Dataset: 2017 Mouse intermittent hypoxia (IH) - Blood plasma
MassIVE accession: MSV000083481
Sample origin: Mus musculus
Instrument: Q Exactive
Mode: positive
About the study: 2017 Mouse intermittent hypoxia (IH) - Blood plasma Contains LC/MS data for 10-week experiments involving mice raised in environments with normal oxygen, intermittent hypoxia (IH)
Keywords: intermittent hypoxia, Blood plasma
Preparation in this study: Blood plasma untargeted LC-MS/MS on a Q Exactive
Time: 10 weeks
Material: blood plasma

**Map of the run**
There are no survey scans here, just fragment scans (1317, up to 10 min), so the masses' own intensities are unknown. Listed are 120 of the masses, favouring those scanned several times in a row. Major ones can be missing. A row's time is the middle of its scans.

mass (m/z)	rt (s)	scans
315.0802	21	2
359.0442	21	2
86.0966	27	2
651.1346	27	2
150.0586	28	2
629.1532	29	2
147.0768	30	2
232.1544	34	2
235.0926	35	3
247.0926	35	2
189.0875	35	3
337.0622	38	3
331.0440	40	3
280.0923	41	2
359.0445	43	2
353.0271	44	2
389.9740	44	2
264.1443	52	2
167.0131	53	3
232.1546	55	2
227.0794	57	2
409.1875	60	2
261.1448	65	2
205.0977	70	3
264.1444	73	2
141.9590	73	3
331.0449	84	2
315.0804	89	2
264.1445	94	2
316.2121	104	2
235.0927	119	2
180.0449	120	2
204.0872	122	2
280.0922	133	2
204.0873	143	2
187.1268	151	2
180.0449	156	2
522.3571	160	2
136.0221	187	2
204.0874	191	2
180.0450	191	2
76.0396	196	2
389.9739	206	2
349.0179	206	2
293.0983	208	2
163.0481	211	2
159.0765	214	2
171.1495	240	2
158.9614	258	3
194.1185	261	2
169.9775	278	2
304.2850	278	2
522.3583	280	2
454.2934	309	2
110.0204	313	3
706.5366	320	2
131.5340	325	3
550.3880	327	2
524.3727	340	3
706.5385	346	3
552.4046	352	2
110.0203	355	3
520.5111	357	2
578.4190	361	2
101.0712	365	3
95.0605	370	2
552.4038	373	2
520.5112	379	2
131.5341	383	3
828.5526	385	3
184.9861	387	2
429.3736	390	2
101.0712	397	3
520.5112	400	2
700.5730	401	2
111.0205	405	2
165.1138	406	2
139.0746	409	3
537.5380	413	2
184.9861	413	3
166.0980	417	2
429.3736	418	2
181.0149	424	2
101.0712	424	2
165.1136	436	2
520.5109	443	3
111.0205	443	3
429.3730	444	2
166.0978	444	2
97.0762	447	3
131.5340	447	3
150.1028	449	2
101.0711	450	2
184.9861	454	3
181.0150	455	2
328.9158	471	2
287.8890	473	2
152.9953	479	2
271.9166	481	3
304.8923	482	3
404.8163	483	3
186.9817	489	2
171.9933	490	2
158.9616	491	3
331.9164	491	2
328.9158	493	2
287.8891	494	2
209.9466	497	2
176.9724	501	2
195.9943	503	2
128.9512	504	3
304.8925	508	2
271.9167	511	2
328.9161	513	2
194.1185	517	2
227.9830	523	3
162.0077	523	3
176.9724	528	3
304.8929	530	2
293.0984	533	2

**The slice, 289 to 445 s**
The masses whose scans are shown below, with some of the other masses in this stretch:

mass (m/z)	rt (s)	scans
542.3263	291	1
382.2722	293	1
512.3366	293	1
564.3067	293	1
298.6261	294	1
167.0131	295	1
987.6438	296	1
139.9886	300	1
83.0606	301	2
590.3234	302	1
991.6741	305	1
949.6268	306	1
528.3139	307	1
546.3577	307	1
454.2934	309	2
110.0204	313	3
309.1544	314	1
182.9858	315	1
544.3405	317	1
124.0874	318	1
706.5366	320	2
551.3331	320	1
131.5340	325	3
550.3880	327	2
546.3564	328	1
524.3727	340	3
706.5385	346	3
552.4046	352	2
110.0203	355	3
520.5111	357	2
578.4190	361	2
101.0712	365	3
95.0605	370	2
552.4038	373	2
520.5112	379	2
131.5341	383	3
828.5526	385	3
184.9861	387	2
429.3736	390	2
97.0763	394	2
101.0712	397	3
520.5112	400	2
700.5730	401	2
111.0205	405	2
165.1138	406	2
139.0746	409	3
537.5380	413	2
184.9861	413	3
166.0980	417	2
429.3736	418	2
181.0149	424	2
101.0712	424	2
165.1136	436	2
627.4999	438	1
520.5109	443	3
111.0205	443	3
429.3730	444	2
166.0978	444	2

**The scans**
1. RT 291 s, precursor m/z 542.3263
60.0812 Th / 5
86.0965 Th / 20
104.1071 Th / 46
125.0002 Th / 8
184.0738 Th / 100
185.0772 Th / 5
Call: [M+H]+ of LPC 20:5, C28H48NO7P (rule-based lipid annotation).
Peak formulas, by exact mass: 60.0812 = C3H10N+; 86.0965 = C5H12N+; 104.1071 = C5H14NO+; 125.0002 = C2H6O4P+; 184.0738 = C5H15NO4P+

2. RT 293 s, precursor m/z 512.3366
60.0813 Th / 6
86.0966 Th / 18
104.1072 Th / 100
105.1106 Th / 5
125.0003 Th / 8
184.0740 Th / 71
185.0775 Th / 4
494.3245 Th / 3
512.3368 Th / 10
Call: A weak lead: LPC 16:0;O, C24H50NO8P, [M+H]+.
Peak formulas, by exact mass: 60.0813 = C3H10N+; 86.0966 = C5H12N+; 104.1072 = C5H14NO+; 125.0003 = C2H6O4P+; 184.0740 = C5H15NO4P+; 512.3368 = C24H51NO8P+ (precursor)

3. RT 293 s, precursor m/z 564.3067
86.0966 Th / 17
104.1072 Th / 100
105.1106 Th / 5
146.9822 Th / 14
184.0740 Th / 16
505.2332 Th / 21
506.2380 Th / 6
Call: Appears at about the same time as scan 1, and the two masses fit one molecule, C28H48NO7P, as [M+H]+ there and [M+Na]+ here. A weak lead: LPC 20:5, C28H48NO7P, [M+Na]+.
Peak formulas, by exact mass: 86.0966 = C5H12N+; 104.1072 = C5H14NO+; 146.9822 = C2H5NaO4P+; 505.2332 = C25H39NaO7P+

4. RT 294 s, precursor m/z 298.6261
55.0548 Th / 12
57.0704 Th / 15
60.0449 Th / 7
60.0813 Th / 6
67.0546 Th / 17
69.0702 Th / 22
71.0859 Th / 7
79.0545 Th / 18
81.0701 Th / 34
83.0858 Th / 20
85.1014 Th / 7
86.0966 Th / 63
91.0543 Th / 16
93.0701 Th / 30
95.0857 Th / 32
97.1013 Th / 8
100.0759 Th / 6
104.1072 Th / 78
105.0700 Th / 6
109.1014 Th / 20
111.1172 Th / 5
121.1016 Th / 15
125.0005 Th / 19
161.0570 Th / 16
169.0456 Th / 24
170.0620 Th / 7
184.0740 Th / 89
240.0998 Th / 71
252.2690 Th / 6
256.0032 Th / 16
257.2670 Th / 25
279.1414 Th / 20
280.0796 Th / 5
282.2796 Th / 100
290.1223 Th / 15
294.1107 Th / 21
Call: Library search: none. No formula scored well. Fragments with one fitting formula: 97.1013 C7H13+, 95.0857 C7H11+, 93.0701 C7H9+, 91.0543 C7H7+, 86.0966 C5H12N+, 85.1014 C6H13+, 83.0858 C6H11+, 81.0701 C6H9+, 79.0545 C6H7+, 71.0859 C5H11+, 69.0702 C5H9+, 67.0546 C5H7+, 60.0813 C3H10N+, 60.0449 C2H6NO+, 57.0704 C4H9+, 55.0548 C4H7+.

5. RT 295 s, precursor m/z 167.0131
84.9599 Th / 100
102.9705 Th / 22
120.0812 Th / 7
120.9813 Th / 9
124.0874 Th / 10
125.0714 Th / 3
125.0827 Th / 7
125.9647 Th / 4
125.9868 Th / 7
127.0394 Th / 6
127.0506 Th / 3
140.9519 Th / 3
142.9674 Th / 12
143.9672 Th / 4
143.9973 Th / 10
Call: Reads as inorganic or metal-containing ion.

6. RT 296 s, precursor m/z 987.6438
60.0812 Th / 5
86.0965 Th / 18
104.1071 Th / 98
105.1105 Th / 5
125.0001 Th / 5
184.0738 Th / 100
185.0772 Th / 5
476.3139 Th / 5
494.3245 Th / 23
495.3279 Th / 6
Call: Ion formula probably C48H97N2O14P2+.
Peak formulas, by exact mass: 60.0812 = C3H10N+; 86.0965 = C5H12N+; 104.1071 = C5H14NO+; 125.0001 = C2H6O4P+; 184.0738 = C5H15NO4P+; 476.3139 = C24H47NO6P+; 494.3245 = C24H49NO7P+

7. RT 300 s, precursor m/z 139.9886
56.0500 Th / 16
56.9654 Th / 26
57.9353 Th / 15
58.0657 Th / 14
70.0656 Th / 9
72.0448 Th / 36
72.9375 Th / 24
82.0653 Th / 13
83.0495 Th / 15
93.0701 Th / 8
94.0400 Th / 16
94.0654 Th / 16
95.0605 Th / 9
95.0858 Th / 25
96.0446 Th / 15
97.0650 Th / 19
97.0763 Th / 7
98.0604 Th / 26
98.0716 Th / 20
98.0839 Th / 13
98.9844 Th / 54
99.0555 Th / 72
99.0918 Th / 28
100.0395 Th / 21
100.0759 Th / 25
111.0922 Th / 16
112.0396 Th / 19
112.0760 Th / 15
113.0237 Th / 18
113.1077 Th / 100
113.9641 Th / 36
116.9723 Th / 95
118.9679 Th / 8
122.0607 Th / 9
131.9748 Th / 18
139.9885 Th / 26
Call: Reads as inorganic or metal-containing ion. This scan alone may not settle the call.

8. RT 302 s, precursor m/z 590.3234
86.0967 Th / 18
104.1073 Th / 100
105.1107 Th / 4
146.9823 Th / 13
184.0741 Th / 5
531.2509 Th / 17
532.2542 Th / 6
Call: A weak lead: LPC 22:6, C30H50NO7P, [M+Na]+.
Peak formulas, by exact mass: 86.0967 = C5H12N+; 104.1073 = C5H14NO+; 146.9823 = C2H5NaO4P+; 531.2509 = C27H41NaO7P+

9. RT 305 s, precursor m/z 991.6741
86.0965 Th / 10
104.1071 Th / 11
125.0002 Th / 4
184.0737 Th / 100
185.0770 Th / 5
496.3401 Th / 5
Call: Ion formula probably C48H101N2O14P2+.
Peak formulas, by exact mass: 86.0965 = C5H12N+; 104.1071 = C5H14NO+; 184.0737 = C5H15NO4P+; 496.3401 = C24H51NO7P+

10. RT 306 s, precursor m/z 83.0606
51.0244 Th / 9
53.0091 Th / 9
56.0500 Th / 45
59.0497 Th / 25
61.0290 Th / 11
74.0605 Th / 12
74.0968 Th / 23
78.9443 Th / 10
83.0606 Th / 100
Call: [M+H]+ of C4H6N2; best candidate, uncertain: Fomepizole, Cc1cn[nH]c1.

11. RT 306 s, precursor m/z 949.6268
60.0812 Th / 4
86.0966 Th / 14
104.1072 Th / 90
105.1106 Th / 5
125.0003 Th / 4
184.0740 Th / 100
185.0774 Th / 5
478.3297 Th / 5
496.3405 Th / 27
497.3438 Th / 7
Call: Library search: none. No formula scored well. Fragments with one fitting formula: 104.1072 C5H14NO+, 86.0966 C5H12N+.

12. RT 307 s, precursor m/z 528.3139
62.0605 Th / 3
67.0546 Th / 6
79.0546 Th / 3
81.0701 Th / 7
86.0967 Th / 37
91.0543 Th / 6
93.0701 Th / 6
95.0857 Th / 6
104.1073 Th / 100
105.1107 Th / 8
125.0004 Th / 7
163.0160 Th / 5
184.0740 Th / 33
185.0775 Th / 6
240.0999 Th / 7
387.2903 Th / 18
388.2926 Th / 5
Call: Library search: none. No formula scored well. Fragments with one fitting formula: 104.1073 C5H14NO+, 95.0857 C7H11+, 93.0701 C7H9+, 91.0543 C7H7+, 86.0967 C5H12N+, 81.0701 C6H9+, 67.0546 C5H7+.

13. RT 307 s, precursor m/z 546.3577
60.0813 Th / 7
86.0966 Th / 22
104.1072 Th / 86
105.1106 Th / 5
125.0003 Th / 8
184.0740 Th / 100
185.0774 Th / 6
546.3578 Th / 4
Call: Lipid: LPC 20:3 (C28H52NO7P, [M+H]+). The chain is known only by its carbons and double bonds.
Peak formulas, by exact mass: 60.0813 = C3H10N+; 86.0966 = C5H12N+; 104.1072 = C5H14NO+; 125.0003 = C2H6O4P+; 184.0740 = C5H15NO4P+; 546.3578 = C28H53NO7P+ (precursor)

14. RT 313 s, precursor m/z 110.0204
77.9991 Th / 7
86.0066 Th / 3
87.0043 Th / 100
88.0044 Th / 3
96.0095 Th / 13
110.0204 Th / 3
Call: Reads as inorganic or metal-containing ion. This scan alone may not settle the call.

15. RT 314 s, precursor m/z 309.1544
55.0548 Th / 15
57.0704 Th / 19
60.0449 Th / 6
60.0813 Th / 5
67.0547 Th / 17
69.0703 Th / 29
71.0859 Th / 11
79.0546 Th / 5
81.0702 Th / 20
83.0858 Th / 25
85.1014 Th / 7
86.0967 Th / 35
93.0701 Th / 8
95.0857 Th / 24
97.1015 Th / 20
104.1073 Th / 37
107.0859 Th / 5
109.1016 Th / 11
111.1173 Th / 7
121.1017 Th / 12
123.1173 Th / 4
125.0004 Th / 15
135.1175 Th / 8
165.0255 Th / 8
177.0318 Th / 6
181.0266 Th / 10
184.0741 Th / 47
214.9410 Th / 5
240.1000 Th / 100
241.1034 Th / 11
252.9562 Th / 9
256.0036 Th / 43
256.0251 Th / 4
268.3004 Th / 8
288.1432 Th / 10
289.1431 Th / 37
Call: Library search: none. No formula scored well. Fragments with one fitting formula: 135.1175 C10H15+, 111.1173 C8H15+, 109.1016 C8H13+, 104.1073 C5H14NO+, 97.1015 C7H13+, 95.0857 C7H11+, 93.0701 C7H9+, 86.0967 C5H12N+, 85.1014 C6H13+, 83.0858 C6H11+, 81.0702 C6H9+, 71.0859 C5H11+, 69.0703 C5H9+, 67.0547 C5H7+, 60.0449 C2H6NO+, 57.0704 C4H9+, 55.0548 C4H7+.

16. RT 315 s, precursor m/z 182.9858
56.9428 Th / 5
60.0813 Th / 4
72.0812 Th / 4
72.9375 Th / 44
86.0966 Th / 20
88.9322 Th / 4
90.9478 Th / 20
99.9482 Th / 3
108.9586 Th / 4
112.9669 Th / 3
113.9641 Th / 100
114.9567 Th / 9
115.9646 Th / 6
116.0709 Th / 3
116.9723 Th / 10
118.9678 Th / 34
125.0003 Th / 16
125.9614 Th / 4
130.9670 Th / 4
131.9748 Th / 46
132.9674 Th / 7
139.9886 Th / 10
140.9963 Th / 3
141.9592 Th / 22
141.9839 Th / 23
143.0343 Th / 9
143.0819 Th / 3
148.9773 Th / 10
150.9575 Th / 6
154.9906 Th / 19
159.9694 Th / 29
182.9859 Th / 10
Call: Reads as inorganic or metal-containing ion.

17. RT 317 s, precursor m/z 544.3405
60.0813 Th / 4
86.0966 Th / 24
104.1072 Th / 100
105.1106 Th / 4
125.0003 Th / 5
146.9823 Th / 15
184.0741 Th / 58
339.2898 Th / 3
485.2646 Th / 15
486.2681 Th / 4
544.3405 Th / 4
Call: A weak lead: LPC 20:4, C28H50NO7P, [M+H]+.
Peak formulas, by exact mass: 60.0813 = C3H10N+; 86.0966 = C5H12N+; 104.1072 = C5H14NO+; 125.0003 = C2H6O4P+; 184.0741 = C5H15NO4P+; 544.3405 = C28H51NO7P+ (precursor)

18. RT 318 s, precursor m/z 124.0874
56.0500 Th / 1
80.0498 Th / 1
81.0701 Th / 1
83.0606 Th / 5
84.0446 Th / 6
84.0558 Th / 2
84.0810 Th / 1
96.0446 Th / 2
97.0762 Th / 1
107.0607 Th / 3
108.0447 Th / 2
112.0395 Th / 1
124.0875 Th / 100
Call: Ion formula C6H10N3+; adduct and structure open. Class: Diazines.
Peak formulas, by exact mass: 56.0500 = C3H6N+; 80.0498 = C5H6N+; 83.0606 = C4H7N2+; 84.0558 = C3H6N3+; 84.0810 = C5H10N+; 97.0762 = C5H9N2+; 107.0607 = C6H7N2+; 124.0875 = C6H10N3+ (precursor)

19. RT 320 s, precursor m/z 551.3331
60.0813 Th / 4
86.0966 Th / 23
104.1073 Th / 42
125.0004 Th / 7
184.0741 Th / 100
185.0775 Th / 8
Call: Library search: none. No formula scored well. Fragments with one fitting formula: 104.1073 C5H14NO+, 86.0966 C5H12N+.

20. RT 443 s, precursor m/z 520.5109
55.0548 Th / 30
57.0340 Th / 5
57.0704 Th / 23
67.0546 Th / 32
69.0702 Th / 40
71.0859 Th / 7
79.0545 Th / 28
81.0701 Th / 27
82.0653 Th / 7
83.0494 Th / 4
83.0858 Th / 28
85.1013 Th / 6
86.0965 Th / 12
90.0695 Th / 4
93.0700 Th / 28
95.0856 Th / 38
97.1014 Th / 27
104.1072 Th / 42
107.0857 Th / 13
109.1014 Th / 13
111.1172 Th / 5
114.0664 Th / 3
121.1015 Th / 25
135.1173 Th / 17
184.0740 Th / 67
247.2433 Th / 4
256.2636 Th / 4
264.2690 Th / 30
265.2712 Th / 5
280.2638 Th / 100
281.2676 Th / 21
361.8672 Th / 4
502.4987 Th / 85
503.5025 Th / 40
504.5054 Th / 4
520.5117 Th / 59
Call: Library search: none. No formula scored well. Precursor loses H2O to 502.4987. Fragments with one fitting formula: 135.1173 C10H15+, 121.1015 C9H13+, 111.1172 C8H15+, 109.1014 C8H13+, 107.0857 C8H11+, 104.1072 C5H14NO+, 97.1014 C7H13+, 95.0856 C7H11+, 93.0700 C7H9+, 86.0965 C5H12N+, 85.1013 C6H13+, 83.0858 C6H11+, 82.0653 C5H8N+, 81.0701 C6H9+, 79.0545 C6H7+, 71.0859 C5H11+, 69.0702 C5H9+, 67.0546 C5H7+, 57.0704 C4H9+, 55.0548 C4H7+.

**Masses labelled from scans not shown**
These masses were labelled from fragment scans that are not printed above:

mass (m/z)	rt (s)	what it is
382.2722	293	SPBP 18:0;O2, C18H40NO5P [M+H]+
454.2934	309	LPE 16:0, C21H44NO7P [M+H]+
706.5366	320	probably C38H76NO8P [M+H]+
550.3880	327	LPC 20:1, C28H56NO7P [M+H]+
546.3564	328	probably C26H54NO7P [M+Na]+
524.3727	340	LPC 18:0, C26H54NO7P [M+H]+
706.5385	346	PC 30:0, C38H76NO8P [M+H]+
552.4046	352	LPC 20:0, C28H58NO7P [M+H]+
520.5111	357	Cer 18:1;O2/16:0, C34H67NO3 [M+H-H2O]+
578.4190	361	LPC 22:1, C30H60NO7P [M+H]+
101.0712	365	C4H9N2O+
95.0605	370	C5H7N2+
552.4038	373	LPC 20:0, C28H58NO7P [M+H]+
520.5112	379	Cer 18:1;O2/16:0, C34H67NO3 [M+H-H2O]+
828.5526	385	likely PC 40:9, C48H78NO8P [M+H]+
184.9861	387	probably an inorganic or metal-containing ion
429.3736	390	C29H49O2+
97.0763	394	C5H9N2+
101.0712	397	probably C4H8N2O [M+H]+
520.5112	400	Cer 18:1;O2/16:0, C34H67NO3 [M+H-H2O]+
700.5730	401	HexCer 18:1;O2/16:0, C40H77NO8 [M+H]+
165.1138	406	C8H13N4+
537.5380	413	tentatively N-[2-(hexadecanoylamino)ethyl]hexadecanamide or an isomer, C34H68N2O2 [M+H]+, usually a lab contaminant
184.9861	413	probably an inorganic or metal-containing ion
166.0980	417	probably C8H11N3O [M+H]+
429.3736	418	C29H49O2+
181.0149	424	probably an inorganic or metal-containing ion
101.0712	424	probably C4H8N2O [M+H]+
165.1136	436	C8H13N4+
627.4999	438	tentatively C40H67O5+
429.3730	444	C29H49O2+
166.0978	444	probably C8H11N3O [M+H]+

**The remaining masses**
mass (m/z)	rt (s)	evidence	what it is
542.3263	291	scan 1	LPC 20:5, C28H48NO7P [M+H]+
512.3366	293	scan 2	tentatively LPC 16:0;O, C24H50NO8P [M+H]+
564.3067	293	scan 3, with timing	probably [M+Na]+ of the molecule that gives 542.3263 (LPC 20:5)
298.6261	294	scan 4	unknown
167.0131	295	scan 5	probably an inorganic or metal-containing ion
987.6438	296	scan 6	tentatively C48H97N2O14P2+
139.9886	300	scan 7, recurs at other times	probably an inorganic or metal-containing ion (perhaps background, or a peak's tail)
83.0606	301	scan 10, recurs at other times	tentatively Fomepizole, C4H6N2 [M+H]+ (perhaps background, or a peak's tail)
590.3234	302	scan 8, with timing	tentatively LPC 22:6, C30H50NO7P [M+Na]+, though it may just be [M+2Na-H]+ of the molecule that gives 546.3577 (LPC 20:3)
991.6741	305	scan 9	tentatively C48H101N2O14P2+
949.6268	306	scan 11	unknown
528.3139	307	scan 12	unknown
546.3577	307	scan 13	LPC 20:3, C28H52NO7P [M+H]+
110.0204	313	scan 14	probably an inorganic or metal-containing ion
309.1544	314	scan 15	unknown
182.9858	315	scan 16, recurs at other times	probably an inorganic or metal-containing ion (perhaps background, or a peak's tail)
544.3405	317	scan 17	tentatively LPC 20:4, C28H50NO7P [M+H]+
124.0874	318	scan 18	C6H10N3+
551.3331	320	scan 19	unknown
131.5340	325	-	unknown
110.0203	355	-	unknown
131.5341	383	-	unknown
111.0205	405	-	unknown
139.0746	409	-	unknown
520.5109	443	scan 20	unknown
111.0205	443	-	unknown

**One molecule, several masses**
- At 291 s, 2 masses probably come from one molecule, LPC 20:5 (C28H48NO7P): 542.3263 [M+H]+ and 564.3067 [M+Na]+.